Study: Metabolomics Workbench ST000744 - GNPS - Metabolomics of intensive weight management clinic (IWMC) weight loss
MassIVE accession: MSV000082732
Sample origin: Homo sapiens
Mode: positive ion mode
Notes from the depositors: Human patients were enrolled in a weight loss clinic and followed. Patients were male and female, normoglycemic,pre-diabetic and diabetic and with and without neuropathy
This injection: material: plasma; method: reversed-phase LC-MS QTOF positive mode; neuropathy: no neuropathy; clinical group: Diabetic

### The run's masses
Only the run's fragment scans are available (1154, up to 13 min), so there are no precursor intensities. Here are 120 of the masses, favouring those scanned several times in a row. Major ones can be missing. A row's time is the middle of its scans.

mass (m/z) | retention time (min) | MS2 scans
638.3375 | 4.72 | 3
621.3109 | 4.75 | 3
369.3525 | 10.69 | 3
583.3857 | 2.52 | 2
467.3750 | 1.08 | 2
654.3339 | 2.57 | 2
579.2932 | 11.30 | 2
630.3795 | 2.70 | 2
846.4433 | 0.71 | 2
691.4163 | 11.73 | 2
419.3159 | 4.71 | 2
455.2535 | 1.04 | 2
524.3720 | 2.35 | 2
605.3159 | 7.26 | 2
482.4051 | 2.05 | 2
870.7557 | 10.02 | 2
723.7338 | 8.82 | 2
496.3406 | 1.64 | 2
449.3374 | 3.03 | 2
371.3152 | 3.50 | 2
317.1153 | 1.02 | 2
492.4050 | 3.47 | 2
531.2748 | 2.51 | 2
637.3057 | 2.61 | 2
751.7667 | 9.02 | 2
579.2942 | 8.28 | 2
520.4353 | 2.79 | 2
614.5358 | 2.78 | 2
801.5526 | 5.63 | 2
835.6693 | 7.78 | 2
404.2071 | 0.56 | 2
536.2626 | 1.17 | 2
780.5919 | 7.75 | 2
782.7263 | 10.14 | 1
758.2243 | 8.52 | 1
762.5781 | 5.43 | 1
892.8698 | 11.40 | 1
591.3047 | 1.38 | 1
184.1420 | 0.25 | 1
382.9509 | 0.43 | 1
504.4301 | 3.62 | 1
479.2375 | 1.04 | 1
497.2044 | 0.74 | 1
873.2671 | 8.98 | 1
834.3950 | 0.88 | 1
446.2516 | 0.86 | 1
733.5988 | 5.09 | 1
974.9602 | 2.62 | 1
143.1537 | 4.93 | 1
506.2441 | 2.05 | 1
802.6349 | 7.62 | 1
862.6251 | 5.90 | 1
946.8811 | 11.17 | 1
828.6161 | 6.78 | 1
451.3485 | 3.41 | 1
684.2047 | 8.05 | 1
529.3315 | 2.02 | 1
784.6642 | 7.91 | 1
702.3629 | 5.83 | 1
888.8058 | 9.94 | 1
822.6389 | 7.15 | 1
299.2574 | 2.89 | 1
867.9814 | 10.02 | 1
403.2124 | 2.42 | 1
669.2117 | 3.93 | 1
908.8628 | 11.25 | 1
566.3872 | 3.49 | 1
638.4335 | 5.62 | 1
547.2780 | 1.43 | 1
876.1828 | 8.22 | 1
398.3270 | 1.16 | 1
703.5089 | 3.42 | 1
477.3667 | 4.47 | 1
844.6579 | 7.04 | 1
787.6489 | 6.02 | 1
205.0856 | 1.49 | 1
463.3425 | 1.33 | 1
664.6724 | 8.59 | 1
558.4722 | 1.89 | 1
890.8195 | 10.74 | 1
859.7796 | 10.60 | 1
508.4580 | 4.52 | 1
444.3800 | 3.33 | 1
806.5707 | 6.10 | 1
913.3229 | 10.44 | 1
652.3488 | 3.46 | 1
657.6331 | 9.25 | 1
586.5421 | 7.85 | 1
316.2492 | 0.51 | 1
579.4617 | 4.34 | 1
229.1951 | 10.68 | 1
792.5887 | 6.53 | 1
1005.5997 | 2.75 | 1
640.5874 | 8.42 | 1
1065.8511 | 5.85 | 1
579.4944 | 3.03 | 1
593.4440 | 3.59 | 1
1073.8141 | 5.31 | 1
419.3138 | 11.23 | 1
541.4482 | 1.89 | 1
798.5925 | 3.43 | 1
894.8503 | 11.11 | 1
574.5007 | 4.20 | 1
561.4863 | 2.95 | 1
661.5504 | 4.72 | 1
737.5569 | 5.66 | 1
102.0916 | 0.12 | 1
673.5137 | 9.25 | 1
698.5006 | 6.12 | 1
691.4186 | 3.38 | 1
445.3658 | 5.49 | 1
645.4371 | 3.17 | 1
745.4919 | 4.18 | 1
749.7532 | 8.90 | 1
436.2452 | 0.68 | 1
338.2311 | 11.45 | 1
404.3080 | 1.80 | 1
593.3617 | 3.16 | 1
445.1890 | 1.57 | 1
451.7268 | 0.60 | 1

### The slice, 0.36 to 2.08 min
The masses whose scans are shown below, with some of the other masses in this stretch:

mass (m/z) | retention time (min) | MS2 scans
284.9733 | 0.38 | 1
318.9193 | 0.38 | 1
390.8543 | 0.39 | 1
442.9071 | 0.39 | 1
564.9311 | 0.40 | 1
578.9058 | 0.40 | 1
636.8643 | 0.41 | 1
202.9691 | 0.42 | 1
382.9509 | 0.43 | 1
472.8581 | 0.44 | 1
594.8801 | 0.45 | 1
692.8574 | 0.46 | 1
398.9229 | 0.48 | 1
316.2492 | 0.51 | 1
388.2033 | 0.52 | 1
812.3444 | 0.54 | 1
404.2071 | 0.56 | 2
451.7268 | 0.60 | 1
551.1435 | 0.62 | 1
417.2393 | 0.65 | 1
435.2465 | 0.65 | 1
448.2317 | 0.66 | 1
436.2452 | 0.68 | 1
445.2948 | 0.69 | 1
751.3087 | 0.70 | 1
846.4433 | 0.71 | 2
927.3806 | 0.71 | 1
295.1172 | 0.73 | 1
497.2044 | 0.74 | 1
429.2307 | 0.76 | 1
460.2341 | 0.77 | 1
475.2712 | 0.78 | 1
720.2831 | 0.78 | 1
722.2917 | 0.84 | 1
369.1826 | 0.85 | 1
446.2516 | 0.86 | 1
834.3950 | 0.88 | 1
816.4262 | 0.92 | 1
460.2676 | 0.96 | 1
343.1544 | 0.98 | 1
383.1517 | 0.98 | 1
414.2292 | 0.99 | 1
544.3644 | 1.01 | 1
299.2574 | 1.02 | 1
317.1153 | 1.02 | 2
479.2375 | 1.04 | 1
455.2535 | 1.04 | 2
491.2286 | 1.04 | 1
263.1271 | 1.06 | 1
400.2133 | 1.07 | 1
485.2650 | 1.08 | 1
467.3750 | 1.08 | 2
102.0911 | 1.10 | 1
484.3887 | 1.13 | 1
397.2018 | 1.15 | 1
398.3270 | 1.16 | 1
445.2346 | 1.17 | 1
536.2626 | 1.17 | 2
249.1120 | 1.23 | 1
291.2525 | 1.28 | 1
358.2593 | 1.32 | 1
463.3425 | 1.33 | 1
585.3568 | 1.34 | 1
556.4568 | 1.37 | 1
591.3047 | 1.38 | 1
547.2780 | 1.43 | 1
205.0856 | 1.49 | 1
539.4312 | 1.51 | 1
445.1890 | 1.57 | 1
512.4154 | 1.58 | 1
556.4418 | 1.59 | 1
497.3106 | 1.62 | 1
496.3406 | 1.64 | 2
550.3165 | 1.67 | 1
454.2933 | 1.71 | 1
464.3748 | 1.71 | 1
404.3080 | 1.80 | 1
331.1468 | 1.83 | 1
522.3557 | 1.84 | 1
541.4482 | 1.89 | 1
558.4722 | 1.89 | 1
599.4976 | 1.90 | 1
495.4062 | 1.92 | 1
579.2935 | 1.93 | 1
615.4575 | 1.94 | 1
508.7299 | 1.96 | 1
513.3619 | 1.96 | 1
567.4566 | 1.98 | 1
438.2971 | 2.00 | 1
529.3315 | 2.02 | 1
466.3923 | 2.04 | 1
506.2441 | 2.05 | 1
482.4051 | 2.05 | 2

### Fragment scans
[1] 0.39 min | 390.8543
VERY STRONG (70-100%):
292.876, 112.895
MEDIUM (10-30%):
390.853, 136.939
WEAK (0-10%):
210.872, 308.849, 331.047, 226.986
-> Likely inorganic or metal-containing ion. Estimated probability 0.80.

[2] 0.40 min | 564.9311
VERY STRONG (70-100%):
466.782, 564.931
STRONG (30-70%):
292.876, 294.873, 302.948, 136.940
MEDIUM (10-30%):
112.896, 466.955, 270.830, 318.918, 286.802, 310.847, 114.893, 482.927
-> Likely inorganic or metal-containing ion. Estimated probability 0.80.

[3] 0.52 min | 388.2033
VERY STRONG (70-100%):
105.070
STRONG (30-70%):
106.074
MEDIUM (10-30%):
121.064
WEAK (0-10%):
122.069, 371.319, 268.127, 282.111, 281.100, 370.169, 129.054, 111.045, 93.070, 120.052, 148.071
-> Best formula C21H26FN3O3 as [M+H]+; not identified further.
Peak formulas, by exact mass:
121.064 = C8H9O+
129.054 = C6H9O3+
282.111 = C17H16NO3+

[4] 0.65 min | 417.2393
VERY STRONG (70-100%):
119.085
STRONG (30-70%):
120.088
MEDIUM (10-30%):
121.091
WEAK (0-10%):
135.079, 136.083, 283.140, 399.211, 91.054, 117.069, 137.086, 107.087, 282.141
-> Low-mass fragments fit 119.085 C9H11+. Formula candidates: C23H33N2O5+, score 0.24.

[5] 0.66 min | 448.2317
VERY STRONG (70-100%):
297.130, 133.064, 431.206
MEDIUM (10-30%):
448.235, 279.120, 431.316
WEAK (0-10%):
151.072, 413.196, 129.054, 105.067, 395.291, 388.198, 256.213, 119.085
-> Likely formula C24H30O7 ([M+NH4]+, ion C24H34NO7+). Estimated probability 0.97.
Peak formulas, by exact mass:
133.064 = C9H9O+
279.120 = C15H19O5+
297.130 = C15H21O6+
413.196 = C24H29O6+ loss of H2O + NH3
431.206 = C24H31O7+ loss of NH3
448.235 = C24H34NO7+ precursor

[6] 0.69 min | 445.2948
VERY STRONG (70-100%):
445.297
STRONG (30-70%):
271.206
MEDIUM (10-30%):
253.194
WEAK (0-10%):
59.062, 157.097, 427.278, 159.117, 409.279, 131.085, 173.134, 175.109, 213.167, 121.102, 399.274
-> Likely formula C27H40O5 ([M+H]+, ion C27H41O5+). Estimated probability 0.95.
Peak formulas, by exact mass:
131.085 = C10H11+
159.117 = C12H15+
253.194 = C19H25+
271.206 = C19H27O+
445.297 = C27H41O5+ precursor

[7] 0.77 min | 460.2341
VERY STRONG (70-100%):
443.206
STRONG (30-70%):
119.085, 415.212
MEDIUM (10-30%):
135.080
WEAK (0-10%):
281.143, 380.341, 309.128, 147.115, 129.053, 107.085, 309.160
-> Likely formula C25H30O7 ([M+NH4]+, ion C25H34NO7+). Estimated probability 0.92.
Peak formulas, by exact mass:
119.085 = C9H11+
135.080 = C9H11O+
415.212 = C24H31O6+ loss of CH3NO
443.206 = C25H31O7+ loss of NH3

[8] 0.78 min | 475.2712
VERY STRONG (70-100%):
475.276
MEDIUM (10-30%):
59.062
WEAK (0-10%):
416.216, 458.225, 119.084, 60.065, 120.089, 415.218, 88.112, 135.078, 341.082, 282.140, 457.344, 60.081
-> Low-mass fragments fit 88.112 C5H14N+, 60.081 C3H10N+.

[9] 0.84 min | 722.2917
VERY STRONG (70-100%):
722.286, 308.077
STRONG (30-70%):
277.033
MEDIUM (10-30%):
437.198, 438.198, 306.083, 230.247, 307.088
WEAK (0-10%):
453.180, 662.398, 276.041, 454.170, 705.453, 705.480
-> Formula candidates: C31H48NO18+, score 0.09.

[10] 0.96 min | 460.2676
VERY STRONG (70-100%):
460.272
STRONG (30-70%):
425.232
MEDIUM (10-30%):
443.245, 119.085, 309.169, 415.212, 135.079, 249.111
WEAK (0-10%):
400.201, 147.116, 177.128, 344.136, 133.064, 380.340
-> Likely formula C26H34O6 ([M+NH4]+, ion C26H38NO6+). Estimated probability 0.92.
Peak formulas, by exact mass:
119.085 = C9H11+
133.064 = C9H9O+
135.079 = C9H11O+
147.116 = C11H15+
249.111 = C14H17O4+
309.169 = C17H25O5+
415.212 = C24H31O6+ loss of C2H7N
425.232 = C26H33O5+ loss of H2O + NH3
443.245 = C26H35O6+ loss of NH3
460.272 = C26H38NO6+ precursor

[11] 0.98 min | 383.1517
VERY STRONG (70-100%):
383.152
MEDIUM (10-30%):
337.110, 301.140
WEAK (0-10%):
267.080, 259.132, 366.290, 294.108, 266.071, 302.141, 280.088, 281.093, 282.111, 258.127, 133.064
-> Likely formula C22H23ClN2O2 ([M+H]+, ion C22H24ClN2O2+). Estimated probability 0.93.
Peak formulas, by exact mass:
133.064 = C9H9O+
258.127 = C19H16N+
266.071 = C17H13ClN+
267.080 = C17H14ClN+•
280.088 = C18H15ClN+
337.110 = C20H18ClN2O+ loss of C2H6O
383.152 = C22H24ClN2O2+ precursor

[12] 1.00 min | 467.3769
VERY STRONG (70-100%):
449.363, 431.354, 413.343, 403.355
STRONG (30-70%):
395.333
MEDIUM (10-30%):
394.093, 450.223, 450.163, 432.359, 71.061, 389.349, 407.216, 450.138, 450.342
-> Tentative composition C28H51O5+. This scan alone may not settle the call.

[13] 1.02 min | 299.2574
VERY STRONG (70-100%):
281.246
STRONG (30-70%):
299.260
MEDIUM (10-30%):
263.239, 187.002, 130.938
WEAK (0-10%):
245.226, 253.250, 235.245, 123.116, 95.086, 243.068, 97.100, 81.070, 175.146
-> Likely formula C18H34O3 ([M+H]+, ion C18H35O3+). Estimated probability 0.97.
Peak formulas, by exact mass:
95.086 = C7H11+
123.116 = C9H15+
245.226 = C18H29+ loss of 3 H2O
253.250 = C17H33O+ loss of CH2O2
281.246 = C18H33O2+ loss of H2O
299.260 = C18H35O3+ precursor
Candidates for C18H34O3 [M+H]+, with the chance of each:
10-Oxooctadecanoic acid, CCCCCCCCC(=O)CCCCCCCCC(=O)O 16%
FA 18:1+1O, CCCCCCCCC1OC1CCCCCCCC(=O)O 7%
9-Oxooctadecanoic acid, CCCCCCCCCC(=O)CCCCCCCC(=O)O 4%
8-oxo-octadecanoic acid, CCCCCCCCCCC(=O)CCCCCCC(=O)O 4%
not listed 69%

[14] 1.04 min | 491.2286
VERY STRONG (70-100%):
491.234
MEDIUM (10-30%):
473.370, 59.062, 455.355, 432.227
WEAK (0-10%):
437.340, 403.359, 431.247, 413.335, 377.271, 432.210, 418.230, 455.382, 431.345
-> Unassigned.

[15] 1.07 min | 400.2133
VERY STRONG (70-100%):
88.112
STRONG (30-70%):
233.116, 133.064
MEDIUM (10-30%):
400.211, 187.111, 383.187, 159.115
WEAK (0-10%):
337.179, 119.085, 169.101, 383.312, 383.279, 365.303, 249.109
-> Tentative composition C23H30NO5+. Estimated probability 0.72.
Peak formulas, by exact mass:
119.085 = C9H11+
133.064 = C9H9O+
169.101 = C13H13+
187.111 = C13H15O+
233.116 = C14H17O3+
337.179 = C22H25O3+ loss of CH5NO2
383.187 = C23H27O5+ loss of NH3
400.211 = C23H30NO5+ precursor

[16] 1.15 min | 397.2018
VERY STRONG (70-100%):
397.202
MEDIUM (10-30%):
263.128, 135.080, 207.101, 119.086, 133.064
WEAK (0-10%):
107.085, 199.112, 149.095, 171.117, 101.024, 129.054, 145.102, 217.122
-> Tentative composition C24H29O5+. Estimated probability 0.58.
Peak formulas, by exact mass:
107.085 = C8H11+
119.086 = C9H11+
129.054 = C6H9O3+
133.064 = C9H9O+
135.080 = C9H11O+
145.102 = C11H13+
149.095 = C10H13O+
171.117 = C13H15+
199.112 = C14H15O+
207.101 = C12H15O3+
217.122 = C14H17O2+
263.128 = C15H19O4+
397.202 = C24H29O5+ precursor
Candidates for C24H30O6 [M+H-H2O]+, with the chance of each:
Dimethyldibenzylidene sorbitol, Cc1ccc(C2OC3COC(c4ccc(C)c(C)c4)OC3C(C(O)CO)O2)cc1C 10%
Cc1cc(C)cc(C2OC3COC(c4cc(C)cc(C)c4)OC3C(C(O)CO)O2)c1 3%
not listed 87%

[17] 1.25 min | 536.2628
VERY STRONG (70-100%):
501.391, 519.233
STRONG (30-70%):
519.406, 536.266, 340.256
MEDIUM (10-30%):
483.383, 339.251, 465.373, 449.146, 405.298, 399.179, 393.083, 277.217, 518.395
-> Neutral losses: NH3 to 519.233.

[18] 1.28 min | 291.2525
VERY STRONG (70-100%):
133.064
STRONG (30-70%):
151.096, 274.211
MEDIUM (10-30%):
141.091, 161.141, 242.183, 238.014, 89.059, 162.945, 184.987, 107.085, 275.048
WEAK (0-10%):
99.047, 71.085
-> Low-mass fragments fit 89.059 C4H9O2+, 71.085 C5H11+.

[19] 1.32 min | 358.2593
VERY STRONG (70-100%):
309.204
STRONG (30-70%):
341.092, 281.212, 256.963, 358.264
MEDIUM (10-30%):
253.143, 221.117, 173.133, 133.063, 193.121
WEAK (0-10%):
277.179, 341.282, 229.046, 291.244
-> Tentative composition C19H36NO5+. Estimated probability 0.54.
Peak formulas, by exact mass:
173.133 = C13H17+
193.121 = C12H17O2+
277.179 = C17H25O3+
281.212 = C17H29O3+ loss of C2H7NO2
309.204 = C18H29O4+

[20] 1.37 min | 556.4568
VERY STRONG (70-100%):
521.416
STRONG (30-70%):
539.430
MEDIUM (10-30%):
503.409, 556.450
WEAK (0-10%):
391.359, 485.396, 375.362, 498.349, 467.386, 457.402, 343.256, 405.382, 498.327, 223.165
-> Tentative composition C32H62NO6+. Estimated probability 0.59.
Peak formulas, by exact mass:
375.362 = C26H47O+
391.359 = C26H47O2+
485.396 = C32H53O3+
503.409 = C32H55O4+ loss of 2 H2O + NH3
521.416 = C32H57O5+ loss of H2O + NH3
539.430 = C32H59O6+ loss of NH3
556.450 = C32H62NO6+ precursor
Candidates for C32H58O6 [M+NH4]+, with the chance of each:
13,20-dioxodotriacontanedioic acid, O=C(O)CCCCCCCCCCCC(=O)CCCCCCC(=O)CCCCCCCCCCCC(=O)O 34%
not listed 66%

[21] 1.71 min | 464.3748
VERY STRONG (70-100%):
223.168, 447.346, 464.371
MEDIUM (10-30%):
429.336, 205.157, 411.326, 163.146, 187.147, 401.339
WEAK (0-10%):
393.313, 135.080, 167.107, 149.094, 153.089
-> Tentative composition C28H50NO4+. Estimated probability 0.81.
Peak formulas, by exact mass:
135.080 = C9H11O+
167.107 = C10H15O2+
187.147 = C14H19+
205.157 = C14H21O+
223.168 = C14H23O2+
393.313 = C28H41O+
401.339 = C27H45O2+ loss of CH5NO2
411.326 = C28H43O2+ loss of 2 H2O + NH3
429.336 = C28H45O3+ loss of H2O + NH3
447.346 = C28H47O4+ loss of NH3
464.371 = C28H50NO4+ precursor

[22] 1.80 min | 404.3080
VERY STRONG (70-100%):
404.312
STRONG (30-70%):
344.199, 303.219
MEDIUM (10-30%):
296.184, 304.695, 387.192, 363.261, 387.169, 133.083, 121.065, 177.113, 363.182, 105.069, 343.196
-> Low-mass fragments fit 121.065 C8H9O+, 105.069 C8H9+.

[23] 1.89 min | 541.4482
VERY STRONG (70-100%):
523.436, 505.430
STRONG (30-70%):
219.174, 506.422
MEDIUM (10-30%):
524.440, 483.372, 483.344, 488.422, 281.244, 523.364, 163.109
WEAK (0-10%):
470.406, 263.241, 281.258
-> Tentative composition C32H61O6+. This scan alone may not settle the call.

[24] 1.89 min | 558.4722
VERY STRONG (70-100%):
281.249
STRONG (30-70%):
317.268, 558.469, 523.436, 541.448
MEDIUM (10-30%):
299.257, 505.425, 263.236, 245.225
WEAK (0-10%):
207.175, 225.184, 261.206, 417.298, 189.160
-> Tentative composition C32H64NO6+. Estimated probability 0.89.
Peak formulas, by exact mass:
207.175 = C14H23O+
225.184 = C14H25O2+
245.225 = C18H29+
261.206 = C14H29O4+
263.236 = C18H31O+
281.249 = C18H33O2+
299.257 = C18H35O3+
317.268 = C18H37O4+
505.425 = C32H57O4+ loss of 2 H2O + NH3
523.436 = C32H59O5+ loss of H2O + NH3
541.448 = C32H61O6+ loss of NH3
558.469 = C32H64NO6+ precursor

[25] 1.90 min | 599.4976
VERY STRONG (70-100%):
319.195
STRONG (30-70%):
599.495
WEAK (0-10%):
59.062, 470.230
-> Tentative composition C34H67N2O6+. Another ion of the same compound would help confirm this.

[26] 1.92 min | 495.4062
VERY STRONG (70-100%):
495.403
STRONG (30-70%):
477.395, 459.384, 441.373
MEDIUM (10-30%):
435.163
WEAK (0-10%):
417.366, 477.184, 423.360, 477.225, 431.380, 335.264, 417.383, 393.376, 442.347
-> Likely formula C30H54O5 ([M+H]+, ion C30H55O5+). This scan alone may not settle the call. Estimated probability 0.73.
Peak formulas, by exact mass:
423.360 = C30H47O+
441.373 = C30H49O2+ loss of 3 H2O
459.384 = C30H51O3+ loss of 2 H2O
477.395 = C30H53O4+ loss of H2O
495.403 = C30H55O5+ precursor

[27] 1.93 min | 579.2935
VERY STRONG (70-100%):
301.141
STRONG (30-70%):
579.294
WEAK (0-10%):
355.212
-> Tentative composition C32H44NaO8+. Estimated probability 0.72.

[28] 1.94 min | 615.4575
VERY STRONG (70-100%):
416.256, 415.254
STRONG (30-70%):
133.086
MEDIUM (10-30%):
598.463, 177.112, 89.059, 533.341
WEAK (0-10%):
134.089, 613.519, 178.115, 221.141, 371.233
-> Tentative composition C36H64NaO6+. Another ion of the same compound would help confirm this.

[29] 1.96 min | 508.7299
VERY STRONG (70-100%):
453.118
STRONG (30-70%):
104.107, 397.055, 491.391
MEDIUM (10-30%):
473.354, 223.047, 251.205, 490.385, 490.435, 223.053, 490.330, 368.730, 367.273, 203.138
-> Low-mass fragments fit 104.107 C5H14NO+.

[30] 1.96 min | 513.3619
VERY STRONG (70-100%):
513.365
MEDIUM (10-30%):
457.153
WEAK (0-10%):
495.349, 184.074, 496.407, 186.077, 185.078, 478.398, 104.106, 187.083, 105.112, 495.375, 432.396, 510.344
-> Neutral losses: H2O to 495.349. Low-mass fragments fit 104.106 C5H14NO+.

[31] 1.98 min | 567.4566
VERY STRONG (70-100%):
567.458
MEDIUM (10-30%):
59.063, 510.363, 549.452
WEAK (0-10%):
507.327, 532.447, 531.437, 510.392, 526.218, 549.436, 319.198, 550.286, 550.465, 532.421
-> Tentative composition C29H63N2O8+. Another ion of the same compound would help confirm this.

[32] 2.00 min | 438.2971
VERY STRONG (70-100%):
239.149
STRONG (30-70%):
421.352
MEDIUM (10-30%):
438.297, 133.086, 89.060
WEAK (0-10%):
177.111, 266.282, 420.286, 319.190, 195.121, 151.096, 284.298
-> Tentative composition C21H45NO6P+.

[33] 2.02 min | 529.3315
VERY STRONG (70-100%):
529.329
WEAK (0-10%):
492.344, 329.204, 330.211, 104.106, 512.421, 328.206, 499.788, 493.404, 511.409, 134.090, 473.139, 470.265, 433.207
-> Low-mass fragments fit 104.106 C5H14NO+.

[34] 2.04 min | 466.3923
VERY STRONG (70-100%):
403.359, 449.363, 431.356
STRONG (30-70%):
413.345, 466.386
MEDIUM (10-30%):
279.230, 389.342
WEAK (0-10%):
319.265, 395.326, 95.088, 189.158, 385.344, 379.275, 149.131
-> Neutral losses: NH3 to 449.363, H2O + NH3 to 431.356.

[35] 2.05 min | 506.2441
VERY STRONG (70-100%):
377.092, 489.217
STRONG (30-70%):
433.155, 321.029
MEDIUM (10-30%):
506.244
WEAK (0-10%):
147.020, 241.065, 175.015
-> Likely formula C23H38O7P2 ([M+NH4]+, ion C23H42NO7P2+). Estimated probability 0.81.
Peak formulas, by exact mass:
147.020 = C5H8O3P+
321.029 = C11H15O7P2+
377.092 = C15H23O7P2+
433.155 = C19H31O7P2+ loss of C4H11N
489.217 = C23H39O7P2+ loss of NH3
506.244 = C23H42NO7P2+ precursor
Candidates for C23H38O7P2 [M+NH4]+, with the chance of each:
CC(C)(C)c1cc(C(C)(C)C)c(OP2OCC3(CO2)COP(=O)(O)OC3)c(C(C)(C)C)c1 (in silico) 18%
not listed 82%

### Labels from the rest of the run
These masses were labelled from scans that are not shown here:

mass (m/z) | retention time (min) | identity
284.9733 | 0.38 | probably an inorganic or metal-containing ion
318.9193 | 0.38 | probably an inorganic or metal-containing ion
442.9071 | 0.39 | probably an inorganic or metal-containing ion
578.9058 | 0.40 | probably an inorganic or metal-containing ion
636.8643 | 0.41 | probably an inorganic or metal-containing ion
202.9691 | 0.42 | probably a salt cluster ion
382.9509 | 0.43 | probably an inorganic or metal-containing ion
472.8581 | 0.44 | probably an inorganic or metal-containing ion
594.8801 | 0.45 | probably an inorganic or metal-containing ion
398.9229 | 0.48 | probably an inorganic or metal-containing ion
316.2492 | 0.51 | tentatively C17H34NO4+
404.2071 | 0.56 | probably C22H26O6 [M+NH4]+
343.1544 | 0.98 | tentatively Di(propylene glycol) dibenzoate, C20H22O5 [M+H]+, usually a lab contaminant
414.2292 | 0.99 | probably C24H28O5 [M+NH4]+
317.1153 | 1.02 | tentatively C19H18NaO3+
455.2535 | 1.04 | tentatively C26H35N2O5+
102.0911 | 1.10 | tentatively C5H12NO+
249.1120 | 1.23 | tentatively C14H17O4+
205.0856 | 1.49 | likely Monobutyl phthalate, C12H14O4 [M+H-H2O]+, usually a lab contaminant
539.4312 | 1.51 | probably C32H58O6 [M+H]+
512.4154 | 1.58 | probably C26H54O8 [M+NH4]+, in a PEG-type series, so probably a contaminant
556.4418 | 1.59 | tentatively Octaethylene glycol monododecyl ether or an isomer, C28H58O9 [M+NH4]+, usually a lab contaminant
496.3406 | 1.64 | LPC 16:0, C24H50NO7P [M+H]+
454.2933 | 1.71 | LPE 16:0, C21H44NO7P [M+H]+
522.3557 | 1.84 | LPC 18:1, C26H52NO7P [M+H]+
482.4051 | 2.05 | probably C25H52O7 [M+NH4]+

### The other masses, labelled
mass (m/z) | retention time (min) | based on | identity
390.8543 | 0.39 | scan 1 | probably an inorganic or metal-containing ion
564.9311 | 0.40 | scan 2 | probably an inorganic or metal-containing ion
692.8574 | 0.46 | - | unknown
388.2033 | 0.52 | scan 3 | probably C21H26FN3O3 [M+H]+
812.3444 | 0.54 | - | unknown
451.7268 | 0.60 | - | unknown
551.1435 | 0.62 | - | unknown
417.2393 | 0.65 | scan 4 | unknown
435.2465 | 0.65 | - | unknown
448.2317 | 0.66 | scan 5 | probably C24H30O7 [M+NH4]+
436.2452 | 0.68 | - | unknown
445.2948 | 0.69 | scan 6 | probably C27H40O5 [M+H]+
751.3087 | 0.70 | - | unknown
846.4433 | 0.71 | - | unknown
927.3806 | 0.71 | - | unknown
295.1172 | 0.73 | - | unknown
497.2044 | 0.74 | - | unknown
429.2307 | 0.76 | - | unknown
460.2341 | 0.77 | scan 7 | probably C25H30O7 [M+NH4]+
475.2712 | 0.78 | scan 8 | unknown
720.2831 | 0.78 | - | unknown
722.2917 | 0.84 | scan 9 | unknown
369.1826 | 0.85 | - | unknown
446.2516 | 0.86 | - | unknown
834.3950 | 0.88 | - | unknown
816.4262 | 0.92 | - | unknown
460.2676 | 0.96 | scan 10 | probably C26H34O6 [M+NH4]+
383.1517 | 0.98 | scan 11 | probably C22H23ClN2O2 [M+H]+
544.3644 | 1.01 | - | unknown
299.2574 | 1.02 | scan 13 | probably C18H34O3 [M+H]+
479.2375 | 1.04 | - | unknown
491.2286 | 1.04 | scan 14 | unknown
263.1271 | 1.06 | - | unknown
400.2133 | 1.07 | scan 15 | tentatively C23H30NO5+
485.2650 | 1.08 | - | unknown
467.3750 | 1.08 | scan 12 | tentatively C28H51O5+
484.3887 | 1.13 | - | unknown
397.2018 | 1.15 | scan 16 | tentatively C24H29O5+
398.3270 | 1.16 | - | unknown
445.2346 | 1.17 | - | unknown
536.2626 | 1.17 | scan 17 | unknown
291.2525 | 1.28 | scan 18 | unknown
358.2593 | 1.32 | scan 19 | tentatively C19H36NO5+
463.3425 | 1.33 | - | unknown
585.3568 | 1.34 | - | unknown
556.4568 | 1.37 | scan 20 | tentatively C32H62NO6+
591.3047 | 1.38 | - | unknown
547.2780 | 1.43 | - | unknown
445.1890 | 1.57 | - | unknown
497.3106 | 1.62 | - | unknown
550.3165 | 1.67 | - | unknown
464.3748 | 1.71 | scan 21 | tentatively C28H50NO4+
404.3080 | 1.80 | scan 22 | unknown
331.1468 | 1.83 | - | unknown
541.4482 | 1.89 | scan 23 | tentatively C32H61O6+
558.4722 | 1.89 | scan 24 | tentatively C32H64NO6+
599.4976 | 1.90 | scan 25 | tentatively C34H67N2O6+
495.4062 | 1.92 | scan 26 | probably C30H54O5 [M+H]+
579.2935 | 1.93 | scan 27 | tentatively C32H44NaO8+
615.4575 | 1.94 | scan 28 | tentatively C36H64NaO6+
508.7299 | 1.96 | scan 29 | unknown
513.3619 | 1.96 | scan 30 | unknown
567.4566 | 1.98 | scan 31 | tentatively C29H63N2O8+
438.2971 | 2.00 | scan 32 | tentatively C21H45NO6P+
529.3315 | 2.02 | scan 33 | unknown
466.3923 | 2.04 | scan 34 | unknown
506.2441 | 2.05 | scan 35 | probably C23H38O7P2 [M+NH4]+